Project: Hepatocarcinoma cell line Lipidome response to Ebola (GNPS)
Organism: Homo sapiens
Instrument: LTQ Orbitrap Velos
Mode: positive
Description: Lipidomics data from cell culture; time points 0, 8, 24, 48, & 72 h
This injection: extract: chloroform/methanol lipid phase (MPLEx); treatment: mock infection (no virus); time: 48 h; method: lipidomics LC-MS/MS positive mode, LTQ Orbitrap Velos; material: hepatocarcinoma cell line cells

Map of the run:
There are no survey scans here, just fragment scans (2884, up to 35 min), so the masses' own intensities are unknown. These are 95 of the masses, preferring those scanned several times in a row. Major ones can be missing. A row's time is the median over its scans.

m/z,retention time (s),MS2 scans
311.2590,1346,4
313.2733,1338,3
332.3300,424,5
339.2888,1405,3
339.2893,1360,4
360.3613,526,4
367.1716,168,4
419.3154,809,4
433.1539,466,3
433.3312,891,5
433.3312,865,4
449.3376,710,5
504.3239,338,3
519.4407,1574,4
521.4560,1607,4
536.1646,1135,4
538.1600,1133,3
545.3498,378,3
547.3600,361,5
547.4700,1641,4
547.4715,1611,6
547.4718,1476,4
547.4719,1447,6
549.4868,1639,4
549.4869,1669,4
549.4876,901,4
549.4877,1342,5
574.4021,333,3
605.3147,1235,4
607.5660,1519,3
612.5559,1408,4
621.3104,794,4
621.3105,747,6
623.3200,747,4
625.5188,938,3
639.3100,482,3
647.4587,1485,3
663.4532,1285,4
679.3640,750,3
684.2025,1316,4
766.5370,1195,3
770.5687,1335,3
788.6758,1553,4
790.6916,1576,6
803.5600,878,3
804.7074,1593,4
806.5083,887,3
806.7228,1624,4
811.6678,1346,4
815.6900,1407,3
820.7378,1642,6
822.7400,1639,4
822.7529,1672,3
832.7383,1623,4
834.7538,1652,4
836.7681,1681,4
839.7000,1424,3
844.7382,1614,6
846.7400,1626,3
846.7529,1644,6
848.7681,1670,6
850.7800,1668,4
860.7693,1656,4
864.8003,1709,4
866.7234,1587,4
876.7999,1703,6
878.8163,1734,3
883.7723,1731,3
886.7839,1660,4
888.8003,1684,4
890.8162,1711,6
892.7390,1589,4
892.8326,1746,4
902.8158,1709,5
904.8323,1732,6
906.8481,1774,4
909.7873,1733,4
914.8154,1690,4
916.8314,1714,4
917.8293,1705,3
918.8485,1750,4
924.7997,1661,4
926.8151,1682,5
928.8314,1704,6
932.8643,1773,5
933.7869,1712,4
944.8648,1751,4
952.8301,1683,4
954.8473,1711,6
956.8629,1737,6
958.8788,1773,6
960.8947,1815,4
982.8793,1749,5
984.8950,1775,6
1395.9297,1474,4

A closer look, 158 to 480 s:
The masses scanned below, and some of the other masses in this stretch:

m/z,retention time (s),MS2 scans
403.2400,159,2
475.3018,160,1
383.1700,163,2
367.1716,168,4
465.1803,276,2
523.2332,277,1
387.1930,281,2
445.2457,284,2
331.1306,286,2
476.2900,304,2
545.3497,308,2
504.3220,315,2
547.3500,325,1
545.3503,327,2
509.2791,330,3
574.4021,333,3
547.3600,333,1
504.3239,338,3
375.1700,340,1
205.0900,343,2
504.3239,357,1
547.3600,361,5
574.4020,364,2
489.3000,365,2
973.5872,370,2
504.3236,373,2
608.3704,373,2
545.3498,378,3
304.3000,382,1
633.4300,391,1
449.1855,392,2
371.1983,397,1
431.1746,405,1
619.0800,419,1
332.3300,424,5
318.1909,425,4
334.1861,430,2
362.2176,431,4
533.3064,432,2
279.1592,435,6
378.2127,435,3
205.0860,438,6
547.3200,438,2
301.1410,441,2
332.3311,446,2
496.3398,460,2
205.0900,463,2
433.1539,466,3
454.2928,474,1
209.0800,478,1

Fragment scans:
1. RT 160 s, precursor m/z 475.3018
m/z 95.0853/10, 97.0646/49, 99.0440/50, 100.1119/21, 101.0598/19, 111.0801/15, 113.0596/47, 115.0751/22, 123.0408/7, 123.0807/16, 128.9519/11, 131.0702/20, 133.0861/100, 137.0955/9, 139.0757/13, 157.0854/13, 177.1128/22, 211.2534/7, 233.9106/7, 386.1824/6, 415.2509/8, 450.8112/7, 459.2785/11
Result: Ranked ion formulas (unconfirmed): C23H43N2O8+ 0.12. Fragments with one fitting formula: 133.0861 C6H13O3+, 123.0807 C8H11O+, 101.0598 C5H9O2+, 100.1119 C6H14N+, 99.0440 C5H7O2+, 95.0853 C7H11+. Possible markers: 133.0861 (polyethylene glycol unit).

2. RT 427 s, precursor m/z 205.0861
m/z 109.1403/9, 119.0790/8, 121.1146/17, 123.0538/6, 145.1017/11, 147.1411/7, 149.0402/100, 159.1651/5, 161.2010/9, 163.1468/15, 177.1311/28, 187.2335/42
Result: Ion formula probably C12H13O3+. A better scan would help confirm this. Much of the strong signal is not assigned to this ion.

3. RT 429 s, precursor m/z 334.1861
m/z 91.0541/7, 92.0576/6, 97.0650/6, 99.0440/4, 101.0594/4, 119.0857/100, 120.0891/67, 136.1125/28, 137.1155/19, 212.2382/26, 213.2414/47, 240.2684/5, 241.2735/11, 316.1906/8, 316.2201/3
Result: Fragments with one fitting formula: 136.1125 C9H14N+, 119.0857 C9H11+, 97.0650 C6H9O+, 91.0541 C7H7+.

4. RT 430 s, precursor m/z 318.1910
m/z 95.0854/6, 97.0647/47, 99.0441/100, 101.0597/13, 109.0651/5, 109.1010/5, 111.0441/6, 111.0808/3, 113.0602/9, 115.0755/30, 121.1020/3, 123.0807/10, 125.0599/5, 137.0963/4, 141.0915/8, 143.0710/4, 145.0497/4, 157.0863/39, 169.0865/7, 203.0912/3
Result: Likely formula C15H24O6 ([M+NH4]+, ion C15H28NO6+).
Candidates for C15H24O6 [M+NH4]+, with the chance of each: CC=COC1C(C2COC(C)(C)O2)OC2OC(C)(C)OC21 (0.11) | not listed (0.89)
Peaks: 95.0854 = C7H11+ | 97.0647 = C6H9O+ | 99.0441 = C5H7O2+ | 101.0597 = C5H9O2+ | 109.0651 = C7H9O+ | 109.1010 = C8H13+ | 111.0441 = C6H7O2+ | 113.0602 = C6H9O2+ | 115.0755 = C6H11O2+ | 123.0807 = C8H11O+ | 125.0599 = C7H9O2+ | 141.0915 = C8H13O2+ | 143.0710 = C7H11O3+ | 145.0497 = C6H9O4+ | 157.0863 = C8H13O3+ | 169.0865 = C9H13O3+

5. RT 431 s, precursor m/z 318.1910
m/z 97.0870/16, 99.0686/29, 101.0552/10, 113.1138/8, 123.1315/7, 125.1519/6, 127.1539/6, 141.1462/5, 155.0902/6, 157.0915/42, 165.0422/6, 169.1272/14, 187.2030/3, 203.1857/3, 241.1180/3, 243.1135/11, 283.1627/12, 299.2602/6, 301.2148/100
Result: Ion formula C15H28NO6+; adduct and structure open. A better scan would help confirm this. Much of the strong signal is not assigned to this ion.

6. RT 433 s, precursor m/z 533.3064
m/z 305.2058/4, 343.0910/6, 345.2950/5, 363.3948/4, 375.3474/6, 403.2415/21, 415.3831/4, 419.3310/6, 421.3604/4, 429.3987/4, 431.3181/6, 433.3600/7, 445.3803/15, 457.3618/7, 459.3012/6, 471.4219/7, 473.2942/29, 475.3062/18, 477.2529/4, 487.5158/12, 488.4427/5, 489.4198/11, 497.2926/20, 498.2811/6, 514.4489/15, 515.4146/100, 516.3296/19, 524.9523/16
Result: Ion formula probably C28H46NaO8+. A better scan would help confirm this. Much of the strong signal is not assigned to this ion.

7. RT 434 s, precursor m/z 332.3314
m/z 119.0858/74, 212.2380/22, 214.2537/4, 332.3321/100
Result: [M]+ of C23H42N; probably dodecyl-[(4-ethylphenyl)methyl]-dimethylazanium, CCCCCCCCCCCC[N+](C)(C)Cc1ccc(CC)cc1 or a near isomer. Class: Benzene and substituted derivatives.
Peaks: 119.0858 = C9H11+ | 212.2380 = C14H30N+ | 214.2537 = C14H32N+ | 332.3321 = precursor

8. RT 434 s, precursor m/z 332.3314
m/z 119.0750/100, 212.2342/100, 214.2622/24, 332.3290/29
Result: Ion formula probably C23H42N+. A better scan would help confirm this. Much of the strong signal is not assigned to this ion.

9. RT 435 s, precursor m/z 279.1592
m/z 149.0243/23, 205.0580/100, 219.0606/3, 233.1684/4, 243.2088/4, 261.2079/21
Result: Ion formula C16H23O4+; adduct and structure open. A better scan would help confirm this. Much of the strong signal is not assigned to this ion.

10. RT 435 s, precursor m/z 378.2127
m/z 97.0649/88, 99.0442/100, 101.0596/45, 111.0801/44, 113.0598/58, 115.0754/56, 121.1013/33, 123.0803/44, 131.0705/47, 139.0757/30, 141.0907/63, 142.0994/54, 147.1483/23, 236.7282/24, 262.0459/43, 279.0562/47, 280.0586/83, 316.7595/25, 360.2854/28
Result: Fragments with one fitting formula: 131.0705 C6H11O3+, 121.1013 C9H13+, 115.0754 C6H11O2+, 113.0598 C6H9O2+, 99.0442 C5H7O2+, 97.0649 C6H9O+.

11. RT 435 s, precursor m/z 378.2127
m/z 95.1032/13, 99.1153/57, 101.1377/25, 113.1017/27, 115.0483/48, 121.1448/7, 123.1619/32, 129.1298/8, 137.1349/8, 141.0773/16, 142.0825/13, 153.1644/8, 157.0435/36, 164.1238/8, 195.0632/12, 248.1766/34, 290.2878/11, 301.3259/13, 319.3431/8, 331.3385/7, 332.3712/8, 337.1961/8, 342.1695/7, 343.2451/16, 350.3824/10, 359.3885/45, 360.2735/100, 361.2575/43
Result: Fragments with one fitting formula: 153.1644 C11H21+, 141.0773 C5H9N4O+.

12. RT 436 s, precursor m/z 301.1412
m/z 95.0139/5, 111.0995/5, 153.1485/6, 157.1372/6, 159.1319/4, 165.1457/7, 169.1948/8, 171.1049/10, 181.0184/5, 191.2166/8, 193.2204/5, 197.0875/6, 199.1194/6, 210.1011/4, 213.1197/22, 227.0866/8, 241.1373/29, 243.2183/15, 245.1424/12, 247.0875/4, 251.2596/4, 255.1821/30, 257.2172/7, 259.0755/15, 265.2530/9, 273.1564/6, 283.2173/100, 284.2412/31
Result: Ion formula probably C16H22NaO4+. A better scan would help confirm this. Much of the strong signal is not assigned to this ion.

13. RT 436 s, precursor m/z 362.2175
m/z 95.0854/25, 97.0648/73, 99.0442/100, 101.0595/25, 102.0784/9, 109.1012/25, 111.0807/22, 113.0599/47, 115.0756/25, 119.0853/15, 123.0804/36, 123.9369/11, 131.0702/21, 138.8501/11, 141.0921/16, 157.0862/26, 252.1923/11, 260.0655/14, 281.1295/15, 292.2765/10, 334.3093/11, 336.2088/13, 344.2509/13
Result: Likely formula C17H28O7 ([M+NH4]+, ion C17H32NO7+).
Peaks: 95.0854 = C7H11+ | 97.0648 = C6H9O+ | 99.0442 = C5H7O2+ | 101.0595 = C5H9O2+ | 109.1012 = C8H13+ | 111.0807 = C7H11O+ | 113.0599 = C6H9O2+ | 115.0756 = C6H11O2+ | 119.0853 = C9H11+ | 123.0804 = C8H11O+ | 131.0702 = C6H11O3+ | 141.0921 = C8H13O2+ | 157.0862 = C8H13O3+

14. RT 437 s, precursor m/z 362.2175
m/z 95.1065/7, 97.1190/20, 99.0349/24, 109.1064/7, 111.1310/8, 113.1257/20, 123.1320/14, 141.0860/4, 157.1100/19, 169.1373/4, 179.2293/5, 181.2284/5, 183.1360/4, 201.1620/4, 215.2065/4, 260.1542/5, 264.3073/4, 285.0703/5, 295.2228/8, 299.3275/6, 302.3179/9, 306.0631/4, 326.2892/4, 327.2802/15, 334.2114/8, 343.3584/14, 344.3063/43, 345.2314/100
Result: Ion formula C17H32NO7+; adduct and structure open. A better scan would help confirm this. Much of the strong signal is not assigned to this ion.

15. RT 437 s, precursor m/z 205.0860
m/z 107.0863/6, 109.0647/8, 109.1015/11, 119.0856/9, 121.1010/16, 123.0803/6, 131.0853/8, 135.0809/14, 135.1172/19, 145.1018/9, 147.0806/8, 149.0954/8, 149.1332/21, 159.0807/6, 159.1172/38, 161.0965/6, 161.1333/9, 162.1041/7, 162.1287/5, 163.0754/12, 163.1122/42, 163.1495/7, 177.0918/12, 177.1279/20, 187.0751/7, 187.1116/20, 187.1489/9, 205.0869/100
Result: Ion formula probably C12H13O3+. A better scan would help confirm this.

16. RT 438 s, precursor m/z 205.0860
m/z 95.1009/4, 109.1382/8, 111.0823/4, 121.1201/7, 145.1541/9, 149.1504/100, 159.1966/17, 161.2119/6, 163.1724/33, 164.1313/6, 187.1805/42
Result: Ion formula probably C12H13O3+. A better scan would help confirm this. Much of the strong signal is not assigned to this ion.

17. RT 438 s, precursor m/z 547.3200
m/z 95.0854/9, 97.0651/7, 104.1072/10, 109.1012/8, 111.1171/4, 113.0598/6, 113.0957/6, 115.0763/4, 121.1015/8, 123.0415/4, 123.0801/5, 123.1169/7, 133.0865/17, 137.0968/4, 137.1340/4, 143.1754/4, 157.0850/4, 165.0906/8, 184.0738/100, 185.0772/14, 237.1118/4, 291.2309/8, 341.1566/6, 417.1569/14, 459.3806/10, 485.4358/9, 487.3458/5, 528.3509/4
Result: Fragments with one fitting formula: 133.0865 C6H13O3+, 123.1169 C9H15+, 121.1015 C9H13+, 113.0598 C6H9O2+, 109.1012 C8H13+, 104.1072 C5H14NO+, 97.0651 C6H9O+, 95.0854 C7H11+. Possible markers: 133.0865 (polyethylene glycol unit).

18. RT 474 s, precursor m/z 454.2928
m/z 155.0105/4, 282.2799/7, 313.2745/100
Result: LPE 16:0, C21H44NO7P, [M+H]+; lysophosphatidylethanolamine by its class-specific fragments.
Peaks: 155.0105 = C3H8O5P+ | 282.2799 = C18H36NO+ | 313.2745 = C19H37O3+

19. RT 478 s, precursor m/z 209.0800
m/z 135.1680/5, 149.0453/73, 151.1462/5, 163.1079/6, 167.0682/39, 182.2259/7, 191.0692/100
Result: Mass differences fit H2O to 191.0692.

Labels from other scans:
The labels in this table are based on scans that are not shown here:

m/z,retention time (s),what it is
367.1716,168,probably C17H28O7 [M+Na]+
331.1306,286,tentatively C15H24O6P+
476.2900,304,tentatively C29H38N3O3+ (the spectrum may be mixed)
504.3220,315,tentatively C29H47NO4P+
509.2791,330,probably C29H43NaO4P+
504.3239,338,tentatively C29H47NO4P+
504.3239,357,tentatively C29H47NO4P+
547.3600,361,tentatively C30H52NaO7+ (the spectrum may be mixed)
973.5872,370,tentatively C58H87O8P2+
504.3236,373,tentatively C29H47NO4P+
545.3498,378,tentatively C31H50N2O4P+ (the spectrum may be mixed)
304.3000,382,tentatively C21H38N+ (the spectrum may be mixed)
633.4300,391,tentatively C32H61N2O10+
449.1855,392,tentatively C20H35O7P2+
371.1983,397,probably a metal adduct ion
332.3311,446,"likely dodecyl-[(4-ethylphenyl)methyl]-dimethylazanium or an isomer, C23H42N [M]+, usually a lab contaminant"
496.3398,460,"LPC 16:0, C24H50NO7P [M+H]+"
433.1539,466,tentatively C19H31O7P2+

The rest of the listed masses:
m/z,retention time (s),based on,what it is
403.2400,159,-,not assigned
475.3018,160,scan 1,not assigned
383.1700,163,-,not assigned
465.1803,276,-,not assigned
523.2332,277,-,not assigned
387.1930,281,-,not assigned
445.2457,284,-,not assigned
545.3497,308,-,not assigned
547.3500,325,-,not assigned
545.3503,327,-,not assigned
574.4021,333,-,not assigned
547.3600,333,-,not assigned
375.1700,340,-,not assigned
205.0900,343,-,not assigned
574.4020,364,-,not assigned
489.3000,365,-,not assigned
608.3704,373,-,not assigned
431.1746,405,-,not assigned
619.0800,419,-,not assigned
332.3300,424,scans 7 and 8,"likely dodecyl-[(4-ethylphenyl)methyl]-dimethylazanium or an isomer, C23H42N [M]+, usually a lab contaminant"
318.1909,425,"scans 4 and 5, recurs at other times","probably C15H24O6 [M+NH4]+ (perhaps background, or a peak's tail)"
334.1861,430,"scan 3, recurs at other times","not assigned (perhaps background, or a peak's tail)"
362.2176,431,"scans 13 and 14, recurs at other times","probably C17H28O7 [M+NH4]+ (perhaps background, or a peak's tail)"
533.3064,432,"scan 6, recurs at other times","tentatively C28H46NaO8+ (the spectrum may be mixed) (perhaps background, or a peak's tail)"
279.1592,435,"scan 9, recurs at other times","probably C16H23O4+ (the spectrum may be mixed) (perhaps background, or a peak's tail)"
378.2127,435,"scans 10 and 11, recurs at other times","not assigned (perhaps background, or a peak's tail)"
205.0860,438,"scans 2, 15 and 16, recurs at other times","tentatively C12H13O3+ (the spectrum may be mixed) (perhaps background, or a peak's tail)"
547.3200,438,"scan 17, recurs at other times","not assigned (perhaps background, or a peak's tail)"
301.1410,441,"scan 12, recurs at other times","tentatively C16H22NaO4+ (the spectrum may be mixed) (perhaps background, or a peak's tail)"
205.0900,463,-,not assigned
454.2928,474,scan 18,"LPE 16:0, C21H44NO7P [M+H]+"
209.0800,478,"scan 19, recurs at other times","not assigned (perhaps background, or a peak's tail)"